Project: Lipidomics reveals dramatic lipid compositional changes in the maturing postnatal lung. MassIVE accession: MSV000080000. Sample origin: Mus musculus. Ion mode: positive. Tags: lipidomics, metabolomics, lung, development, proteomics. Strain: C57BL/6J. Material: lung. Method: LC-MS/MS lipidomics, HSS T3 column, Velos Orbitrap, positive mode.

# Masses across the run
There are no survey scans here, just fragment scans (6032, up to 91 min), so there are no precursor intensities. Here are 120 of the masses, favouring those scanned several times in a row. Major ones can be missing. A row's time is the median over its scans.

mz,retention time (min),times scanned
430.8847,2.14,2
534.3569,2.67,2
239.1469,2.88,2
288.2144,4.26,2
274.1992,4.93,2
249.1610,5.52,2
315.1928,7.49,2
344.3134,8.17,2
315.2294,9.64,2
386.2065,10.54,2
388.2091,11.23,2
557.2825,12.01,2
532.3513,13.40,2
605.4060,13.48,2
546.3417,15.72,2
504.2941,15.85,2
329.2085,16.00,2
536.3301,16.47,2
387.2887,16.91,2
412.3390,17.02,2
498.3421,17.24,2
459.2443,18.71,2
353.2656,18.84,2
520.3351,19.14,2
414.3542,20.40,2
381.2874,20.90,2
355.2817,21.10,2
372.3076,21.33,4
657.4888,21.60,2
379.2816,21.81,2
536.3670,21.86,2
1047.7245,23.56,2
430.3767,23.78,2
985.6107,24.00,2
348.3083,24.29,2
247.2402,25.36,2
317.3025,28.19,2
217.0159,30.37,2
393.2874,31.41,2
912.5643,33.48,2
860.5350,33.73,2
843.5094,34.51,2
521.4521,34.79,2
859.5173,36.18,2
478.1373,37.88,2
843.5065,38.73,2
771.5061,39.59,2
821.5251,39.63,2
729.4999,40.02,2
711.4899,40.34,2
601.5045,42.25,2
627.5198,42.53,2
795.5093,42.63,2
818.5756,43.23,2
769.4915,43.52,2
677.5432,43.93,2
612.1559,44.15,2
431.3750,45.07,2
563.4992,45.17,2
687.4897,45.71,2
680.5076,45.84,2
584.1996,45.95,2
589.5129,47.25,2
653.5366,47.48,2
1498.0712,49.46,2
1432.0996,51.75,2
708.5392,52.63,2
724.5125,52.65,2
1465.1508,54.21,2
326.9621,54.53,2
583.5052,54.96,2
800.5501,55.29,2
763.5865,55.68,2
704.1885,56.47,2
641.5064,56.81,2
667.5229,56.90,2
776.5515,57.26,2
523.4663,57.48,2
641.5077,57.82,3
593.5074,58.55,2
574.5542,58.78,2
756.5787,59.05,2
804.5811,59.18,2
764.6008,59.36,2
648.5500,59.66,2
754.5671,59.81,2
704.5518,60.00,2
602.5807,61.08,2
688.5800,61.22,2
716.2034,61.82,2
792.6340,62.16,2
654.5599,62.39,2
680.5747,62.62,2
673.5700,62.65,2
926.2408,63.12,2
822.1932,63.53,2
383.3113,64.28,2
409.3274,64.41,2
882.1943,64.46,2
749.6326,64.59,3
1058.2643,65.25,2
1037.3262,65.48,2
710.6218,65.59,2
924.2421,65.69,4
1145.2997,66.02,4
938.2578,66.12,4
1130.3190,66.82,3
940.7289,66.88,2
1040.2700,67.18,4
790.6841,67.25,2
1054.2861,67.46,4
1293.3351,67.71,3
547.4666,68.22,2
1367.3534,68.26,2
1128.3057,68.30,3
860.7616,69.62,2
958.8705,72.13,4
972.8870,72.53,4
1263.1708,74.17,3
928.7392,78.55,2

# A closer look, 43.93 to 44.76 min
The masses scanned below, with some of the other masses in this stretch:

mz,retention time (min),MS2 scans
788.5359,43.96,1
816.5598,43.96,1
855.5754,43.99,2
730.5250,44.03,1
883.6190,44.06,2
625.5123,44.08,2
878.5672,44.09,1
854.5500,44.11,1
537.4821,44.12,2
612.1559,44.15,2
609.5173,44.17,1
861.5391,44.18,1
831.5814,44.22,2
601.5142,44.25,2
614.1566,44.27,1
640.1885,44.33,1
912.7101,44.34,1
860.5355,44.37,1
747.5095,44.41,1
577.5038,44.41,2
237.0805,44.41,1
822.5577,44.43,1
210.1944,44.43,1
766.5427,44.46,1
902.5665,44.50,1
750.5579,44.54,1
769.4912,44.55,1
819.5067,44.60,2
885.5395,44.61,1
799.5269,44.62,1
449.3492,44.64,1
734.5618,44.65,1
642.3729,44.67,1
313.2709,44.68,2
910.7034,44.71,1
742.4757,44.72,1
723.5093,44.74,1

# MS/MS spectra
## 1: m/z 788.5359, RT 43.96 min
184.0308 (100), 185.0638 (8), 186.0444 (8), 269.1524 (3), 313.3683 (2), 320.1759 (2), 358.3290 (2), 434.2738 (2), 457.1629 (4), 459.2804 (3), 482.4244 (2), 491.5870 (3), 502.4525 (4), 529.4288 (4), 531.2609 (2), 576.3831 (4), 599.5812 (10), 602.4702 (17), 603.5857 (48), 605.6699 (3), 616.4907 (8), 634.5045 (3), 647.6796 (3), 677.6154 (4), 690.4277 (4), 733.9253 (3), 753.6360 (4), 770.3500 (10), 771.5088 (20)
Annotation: Best ion formula, uncertain: C42H79NO10P+. Class: Glycerophospholipids. This scan alone may not settle the call.
Assigned peaks: 616.4907 = C38H66NO5+; 576.3831 = C26H59NO10P+; 185.0638 = C5H13O7+

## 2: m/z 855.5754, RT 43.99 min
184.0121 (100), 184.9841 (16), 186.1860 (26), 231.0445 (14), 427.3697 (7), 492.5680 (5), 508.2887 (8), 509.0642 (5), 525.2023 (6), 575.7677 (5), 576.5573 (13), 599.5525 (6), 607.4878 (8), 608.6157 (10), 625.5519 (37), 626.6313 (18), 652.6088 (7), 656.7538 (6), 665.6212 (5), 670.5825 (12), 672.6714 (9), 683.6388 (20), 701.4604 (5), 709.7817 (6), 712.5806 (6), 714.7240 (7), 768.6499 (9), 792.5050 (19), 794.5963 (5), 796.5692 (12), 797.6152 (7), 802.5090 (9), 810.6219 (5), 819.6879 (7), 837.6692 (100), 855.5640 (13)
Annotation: Best ion formula, uncertain: C44H85N2NaO10P+. Another ion of the same compound would help confirm this.
Assigned peaks: 796.5692 = C44H81N2O8P+•; 670.5825 = C38H82NNaO4P+ (C6H3NO6 lost); 184.0121 = C5H8NNaO3P+

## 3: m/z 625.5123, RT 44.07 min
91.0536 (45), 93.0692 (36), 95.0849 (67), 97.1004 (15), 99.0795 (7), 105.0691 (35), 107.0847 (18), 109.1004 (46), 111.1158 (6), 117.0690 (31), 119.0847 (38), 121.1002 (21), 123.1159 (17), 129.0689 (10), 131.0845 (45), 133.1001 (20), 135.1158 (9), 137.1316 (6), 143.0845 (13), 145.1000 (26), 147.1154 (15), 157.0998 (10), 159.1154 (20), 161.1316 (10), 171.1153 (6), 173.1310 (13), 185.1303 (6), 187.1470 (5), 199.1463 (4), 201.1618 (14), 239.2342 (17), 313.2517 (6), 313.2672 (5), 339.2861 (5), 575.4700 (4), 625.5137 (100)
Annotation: Ion C41H69O4+, likely [M+H-H2O]+ of C41H70O5; structure open. Class: Glycerolipids.
Assigned peaks: 625.5137 = precursor; 339.2861 = C21H39O3+; 201.1618 = C15H21+; 199.1463 = C15H19+; 187.1470 = C14H19+; 185.1303 = C14H17+; 173.1310 = C13H17+; 171.1153 = C13H15+; 161.1316 = C12H17+; 159.1154 = C12H15+; 157.0998 = C12H13+; 147.1154 = C11H15+; 145.1000 = C11H13+; 143.0845 = C11H11+; 137.1316 = C10H17+; 135.1158 = C10H15+; 133.1001 = C10H13+; 131.0845 = C10H11+; 129.0689 = C10H9+; 123.1159 = C9H15+; 121.1002 = C9H13+; 119.0847 = C9H11+; 117.0690 = C9H9+; 111.1158 = C8H15+; 109.1004 = C8H13+; 107.0847 = C8H11+; 105.0691 = C8H9+; 99.0795 = C6H11O+; 97.1004 = C7H13+; 95.0849 = C7H11+; 93.0692 = C7H9+; 91.0536 = C7H7+

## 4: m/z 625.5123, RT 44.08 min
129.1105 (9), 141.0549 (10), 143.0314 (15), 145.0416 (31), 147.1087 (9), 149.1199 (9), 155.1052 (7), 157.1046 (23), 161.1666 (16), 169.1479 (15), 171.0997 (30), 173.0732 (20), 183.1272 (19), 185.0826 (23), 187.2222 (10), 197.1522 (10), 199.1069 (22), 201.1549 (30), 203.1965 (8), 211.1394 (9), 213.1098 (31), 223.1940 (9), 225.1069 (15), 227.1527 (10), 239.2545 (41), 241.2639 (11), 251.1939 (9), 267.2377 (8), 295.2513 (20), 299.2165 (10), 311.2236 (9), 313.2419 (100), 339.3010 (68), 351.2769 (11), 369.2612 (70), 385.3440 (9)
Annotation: Composition C41H69O4+; not identified further. This scan alone may not settle the call. Some main peaks are unassigned, so the spectrum may be mixed.

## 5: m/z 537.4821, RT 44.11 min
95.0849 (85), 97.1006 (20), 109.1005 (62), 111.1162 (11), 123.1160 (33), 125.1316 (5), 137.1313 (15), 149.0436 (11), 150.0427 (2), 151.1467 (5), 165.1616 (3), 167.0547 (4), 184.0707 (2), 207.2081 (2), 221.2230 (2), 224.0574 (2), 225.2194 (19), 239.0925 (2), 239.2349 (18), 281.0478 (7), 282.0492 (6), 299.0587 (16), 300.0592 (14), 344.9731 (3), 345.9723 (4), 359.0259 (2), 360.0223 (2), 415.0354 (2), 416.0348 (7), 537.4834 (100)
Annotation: Best ion formula, uncertain: C34H65O4+.
Assigned peaks: 537.4834 = precursor; 239.2349 = C16H31O+; 225.2194 = C15H29O+; 151.1467 = C11H19+; 137.1313 = C10H17+; 125.1316 = C9H17+; 123.1160 = C9H15+; 111.1162 = C8H15+; 109.1005 = C8H13+; 97.1006 = C7H13+; 95.0849 = C7H11+

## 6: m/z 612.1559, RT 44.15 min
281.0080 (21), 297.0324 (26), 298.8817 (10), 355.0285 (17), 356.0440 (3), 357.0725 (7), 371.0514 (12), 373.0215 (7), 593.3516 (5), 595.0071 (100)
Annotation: Reads as siloxane background ion. This scan alone may not settle the call.

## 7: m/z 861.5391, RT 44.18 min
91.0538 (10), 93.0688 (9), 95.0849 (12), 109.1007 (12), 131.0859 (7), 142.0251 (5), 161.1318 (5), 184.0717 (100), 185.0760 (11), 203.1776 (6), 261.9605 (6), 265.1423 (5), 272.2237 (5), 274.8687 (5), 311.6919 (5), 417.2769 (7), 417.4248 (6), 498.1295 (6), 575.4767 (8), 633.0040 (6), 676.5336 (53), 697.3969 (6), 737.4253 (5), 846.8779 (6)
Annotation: Low-mass fragments fit 161.1318 C12H17+, 109.1007 C8H13+, 95.0849 C7H11+, 93.0688 C7H9+, 91.0538 C7H7+. No formula scored well. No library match.

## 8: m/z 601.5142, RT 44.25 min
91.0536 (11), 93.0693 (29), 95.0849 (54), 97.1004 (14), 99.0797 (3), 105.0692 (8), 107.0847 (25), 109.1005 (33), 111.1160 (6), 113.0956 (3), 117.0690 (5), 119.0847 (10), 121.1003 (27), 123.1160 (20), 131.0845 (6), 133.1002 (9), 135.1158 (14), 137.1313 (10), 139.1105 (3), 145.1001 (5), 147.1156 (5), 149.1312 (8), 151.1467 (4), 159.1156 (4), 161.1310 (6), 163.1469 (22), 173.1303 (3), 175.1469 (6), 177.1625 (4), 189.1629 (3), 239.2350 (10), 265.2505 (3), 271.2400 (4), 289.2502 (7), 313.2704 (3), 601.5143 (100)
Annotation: Ion C39H69O4+, likely [M+H-H2O]+ of C39H70O5; structure open. Class: Glycerolipids.
Assigned peaks: 601.5143 = precursor; 289.2502 = C20H33O+; 271.2400 = C20H31+; 265.2505 = C18H33O+; 239.2350 = C16H31O+; 189.1629 = C14H21+; 177.1625 = C13H21+; 175.1469 = C13H19+; 173.1303 = C13H17+; 163.1469 = C12H19+; 161.1310 = C12H17+; 159.1156 = C12H15+; 151.1467 = C11H19+; 149.1312 = C11H17+; 147.1156 = C11H15+; 145.1001 = C11H13+; 139.1105 = C9H15O+; 137.1313 = C10H17+; 135.1158 = C10H15+; 133.1002 = C10H13+; 131.0845 = C10H11+; 123.1160 = C9H15+; 121.1003 = C9H13+; 119.0847 = C9H11+; 117.0690 = C9H9+; 113.0956 = C7H13O+; 111.1160 = C8H15+; 109.1005 = C8H13+; 107.0847 = C8H11+; 105.0692 = C8H9+; 99.0797 = C6H11O+; 97.1004 = C7H13+; 95.0849 = C7H11+; 93.0693 = C7H9+; 91.0536 = C7H7+

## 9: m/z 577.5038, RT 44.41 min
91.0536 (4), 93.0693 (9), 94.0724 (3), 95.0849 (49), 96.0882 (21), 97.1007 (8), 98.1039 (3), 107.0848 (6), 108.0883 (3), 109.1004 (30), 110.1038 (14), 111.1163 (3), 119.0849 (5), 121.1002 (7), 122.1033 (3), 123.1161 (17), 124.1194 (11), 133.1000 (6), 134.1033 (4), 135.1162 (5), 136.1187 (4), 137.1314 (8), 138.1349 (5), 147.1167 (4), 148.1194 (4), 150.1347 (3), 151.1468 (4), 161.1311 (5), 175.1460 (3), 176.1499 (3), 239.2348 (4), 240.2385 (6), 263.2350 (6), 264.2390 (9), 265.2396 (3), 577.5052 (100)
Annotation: Low-mass fragments fit 161.1311 C12H17+, 151.1468 C11H19+, 137.1314 C10H17+, 135.1162 C10H15+, 133.1000 C10H13+, 123.1161 C9H15+, 121.1002 C9H13+, 119.0849 C9H11+, 111.1163 C8H15+, 109.1004 C8H13+, 107.0848 C8H11+, 97.1007 C7H13+, 95.0849 C7H11+, 93.0693 C7H9+, 91.0536 C7H7+. No formula scored well. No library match.

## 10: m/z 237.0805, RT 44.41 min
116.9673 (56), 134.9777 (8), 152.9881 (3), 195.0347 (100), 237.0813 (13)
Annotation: Reads as inorganic or metal-containing ion.

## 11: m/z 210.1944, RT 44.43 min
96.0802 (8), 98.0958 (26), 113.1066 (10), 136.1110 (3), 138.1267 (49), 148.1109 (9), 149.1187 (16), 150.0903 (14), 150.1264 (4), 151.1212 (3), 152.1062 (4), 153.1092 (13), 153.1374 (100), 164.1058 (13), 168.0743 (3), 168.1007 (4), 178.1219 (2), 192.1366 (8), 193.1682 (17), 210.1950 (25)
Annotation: Ion C12H24N3+, likely [M+H]+ of C12H23N3; structure open.
Assigned peaks: 210.1950 = precursor; 193.1682 = C12H21N2+ (NH3 lost); 153.1374 = C9H17N2+ (C3H7N lost); 149.1187 = C10H15N+•; 138.1267 = C9H16N+ (C3H8N2 lost); 113.1066 = C6H13N2+ (C6H11N lost); 98.0958 = C6H12N+ (C6H12N2 lost); 96.0802 = C6H10N+ (C6H14N2 lost)

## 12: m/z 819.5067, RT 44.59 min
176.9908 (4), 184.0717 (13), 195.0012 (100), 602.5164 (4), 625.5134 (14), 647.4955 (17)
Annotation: Best ion formula, uncertain: C44H77NaO10P+.
Assigned peaks: 195.0012 = C3H9NaO6P+

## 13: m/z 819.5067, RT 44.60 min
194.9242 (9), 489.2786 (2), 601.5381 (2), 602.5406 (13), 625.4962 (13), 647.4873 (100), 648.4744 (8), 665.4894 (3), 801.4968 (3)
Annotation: Best ion formula, uncertain: C44H77NaO10P+. Another ion of the same compound would help confirm this.
Assigned peaks: 625.4962 = C35H70NaO7+ (C9H7O3P lost)

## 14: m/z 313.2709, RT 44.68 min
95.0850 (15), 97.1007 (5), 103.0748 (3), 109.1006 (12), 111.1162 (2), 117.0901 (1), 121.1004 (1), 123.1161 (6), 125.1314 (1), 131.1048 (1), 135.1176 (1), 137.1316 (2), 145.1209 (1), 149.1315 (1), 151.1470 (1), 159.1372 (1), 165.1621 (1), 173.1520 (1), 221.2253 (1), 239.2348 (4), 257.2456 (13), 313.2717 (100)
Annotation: Composition C19H37O3+; not identified further. Class: Glycerolipids.
Assigned peaks: 313.2717 = precursor; 257.2456 = C16H33O2+ (C3H4O lost); 239.2348 = C16H31O+ (C3H6O2 lost); 221.2253 = C16H29+ (C3H8O3 lost); 151.1470 = C11H19+ (C8H18O3 lost); 137.1316 = C10H17+ (C9H20O3 lost); 131.1048 = C7H15O2+ (C12H22O lost); 125.1314 = C9H17+ (C10H20O3 lost); 123.1161 = C9H15+ (C10H22O3 lost); 117.0901 = C6H13O2+ (C13H24O lost); 111.1162 = C8H15+; 109.1006 = C8H13+; 103.0748 = C5H11O2+; 97.1007 = C7H13+; 95.0850 = C7H11+

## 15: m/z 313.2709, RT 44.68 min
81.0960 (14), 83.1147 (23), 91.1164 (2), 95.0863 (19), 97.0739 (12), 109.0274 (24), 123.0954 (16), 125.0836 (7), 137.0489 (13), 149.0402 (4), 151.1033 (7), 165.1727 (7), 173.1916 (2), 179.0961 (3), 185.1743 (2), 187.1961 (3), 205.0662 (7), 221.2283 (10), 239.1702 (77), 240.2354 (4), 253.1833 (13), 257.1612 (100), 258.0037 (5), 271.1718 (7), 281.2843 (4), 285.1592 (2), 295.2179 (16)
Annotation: Composition C19H37O3+; not identified further. This scan alone may not settle the call. Some main peaks are unassigned, so the spectrum may be mixed.

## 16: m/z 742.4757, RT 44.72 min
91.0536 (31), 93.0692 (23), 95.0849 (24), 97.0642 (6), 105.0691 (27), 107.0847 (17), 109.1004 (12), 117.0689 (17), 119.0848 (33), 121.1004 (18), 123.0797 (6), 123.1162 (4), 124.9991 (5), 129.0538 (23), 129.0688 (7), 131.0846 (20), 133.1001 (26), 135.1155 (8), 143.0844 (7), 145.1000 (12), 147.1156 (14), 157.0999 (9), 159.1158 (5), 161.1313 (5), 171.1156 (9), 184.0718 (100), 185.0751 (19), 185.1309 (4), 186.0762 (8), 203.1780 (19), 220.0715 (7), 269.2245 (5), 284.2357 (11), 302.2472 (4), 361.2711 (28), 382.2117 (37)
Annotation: Best ion formula, uncertain: C43H69NO7P+.
Assigned peaks: 382.2117 = C20H33NO4P+; 361.2711 = C23H37O3+; 284.2357 = C20H30N+; 269.2245 = C20H29+; 220.0715 = C8H15NO4P+; 203.1780 = C15H23+; 185.1309 = C14H17+; 184.0718 = C5H15NO4P+; 171.1156 = C13H15+; 161.1313 = C12H17+; 159.1158 = C12H15+; 157.0999 = C12H13+; 147.1156 = C11H15+; 145.1000 = C11H13+; 143.0844 = C11H11+; 135.1155 = C10H15+; 133.1001 = C10H13+; 131.0846 = C10H11+; 129.0688 = C10H9+; 129.0538 = C6H9O3+; 124.9991 = C2H6O4P+; 123.1162 = C9H15+; 123.0797 = C8H11O+; 121.1004 = C9H13+; 119.0848 = C9H11+; 117.0689 = C9H9+; 109.1004 = C8H13+; 107.0847 = C8H11+; 105.0691 = C8H9+; 97.0642 = C6H9O+; 95.0849 = C7H11+; 93.0692 = C7H9+; 91.0536 = C7H7+

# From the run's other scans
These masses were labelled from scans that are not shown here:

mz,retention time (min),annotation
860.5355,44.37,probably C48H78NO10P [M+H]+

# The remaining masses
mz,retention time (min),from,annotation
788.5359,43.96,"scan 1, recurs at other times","tentatively C42H79NO10P+ (perhaps background, or a peak's tail)"
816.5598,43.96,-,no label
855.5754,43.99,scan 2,tentatively C44H85N2NaO10P+
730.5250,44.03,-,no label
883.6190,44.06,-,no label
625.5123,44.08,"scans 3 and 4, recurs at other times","probably C41H70O5 [M+H-H2O]+ (perhaps background, or a peak's tail)"
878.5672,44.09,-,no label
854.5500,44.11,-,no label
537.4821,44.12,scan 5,tentatively C34H65O4+
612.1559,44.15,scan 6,probably a siloxane background ion
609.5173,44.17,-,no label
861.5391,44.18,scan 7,no label
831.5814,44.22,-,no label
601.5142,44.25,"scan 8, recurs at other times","probably C39H70O5 [M+H-H2O]+ (perhaps background, or a peak's tail)"
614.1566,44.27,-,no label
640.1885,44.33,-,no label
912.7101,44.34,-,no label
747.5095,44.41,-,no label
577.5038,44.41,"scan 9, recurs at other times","no label (perhaps background, or a peak's tail)"
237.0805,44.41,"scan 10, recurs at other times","probably an inorganic or metal-containing ion (perhaps background, or a peak's tail)"
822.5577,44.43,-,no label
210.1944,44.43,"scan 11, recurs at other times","probably C12H23N3 [M+H]+ (perhaps background, or a peak's tail)"
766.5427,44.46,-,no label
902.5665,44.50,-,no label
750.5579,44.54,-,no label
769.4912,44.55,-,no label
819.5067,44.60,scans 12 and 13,tentatively C44H77NaO10P+
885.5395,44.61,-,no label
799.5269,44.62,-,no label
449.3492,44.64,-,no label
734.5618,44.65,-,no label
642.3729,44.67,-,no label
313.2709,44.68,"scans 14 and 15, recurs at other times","C19H37O3+ (perhaps background, or a peak's tail)"
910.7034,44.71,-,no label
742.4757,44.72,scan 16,tentatively C43H69NO7P+
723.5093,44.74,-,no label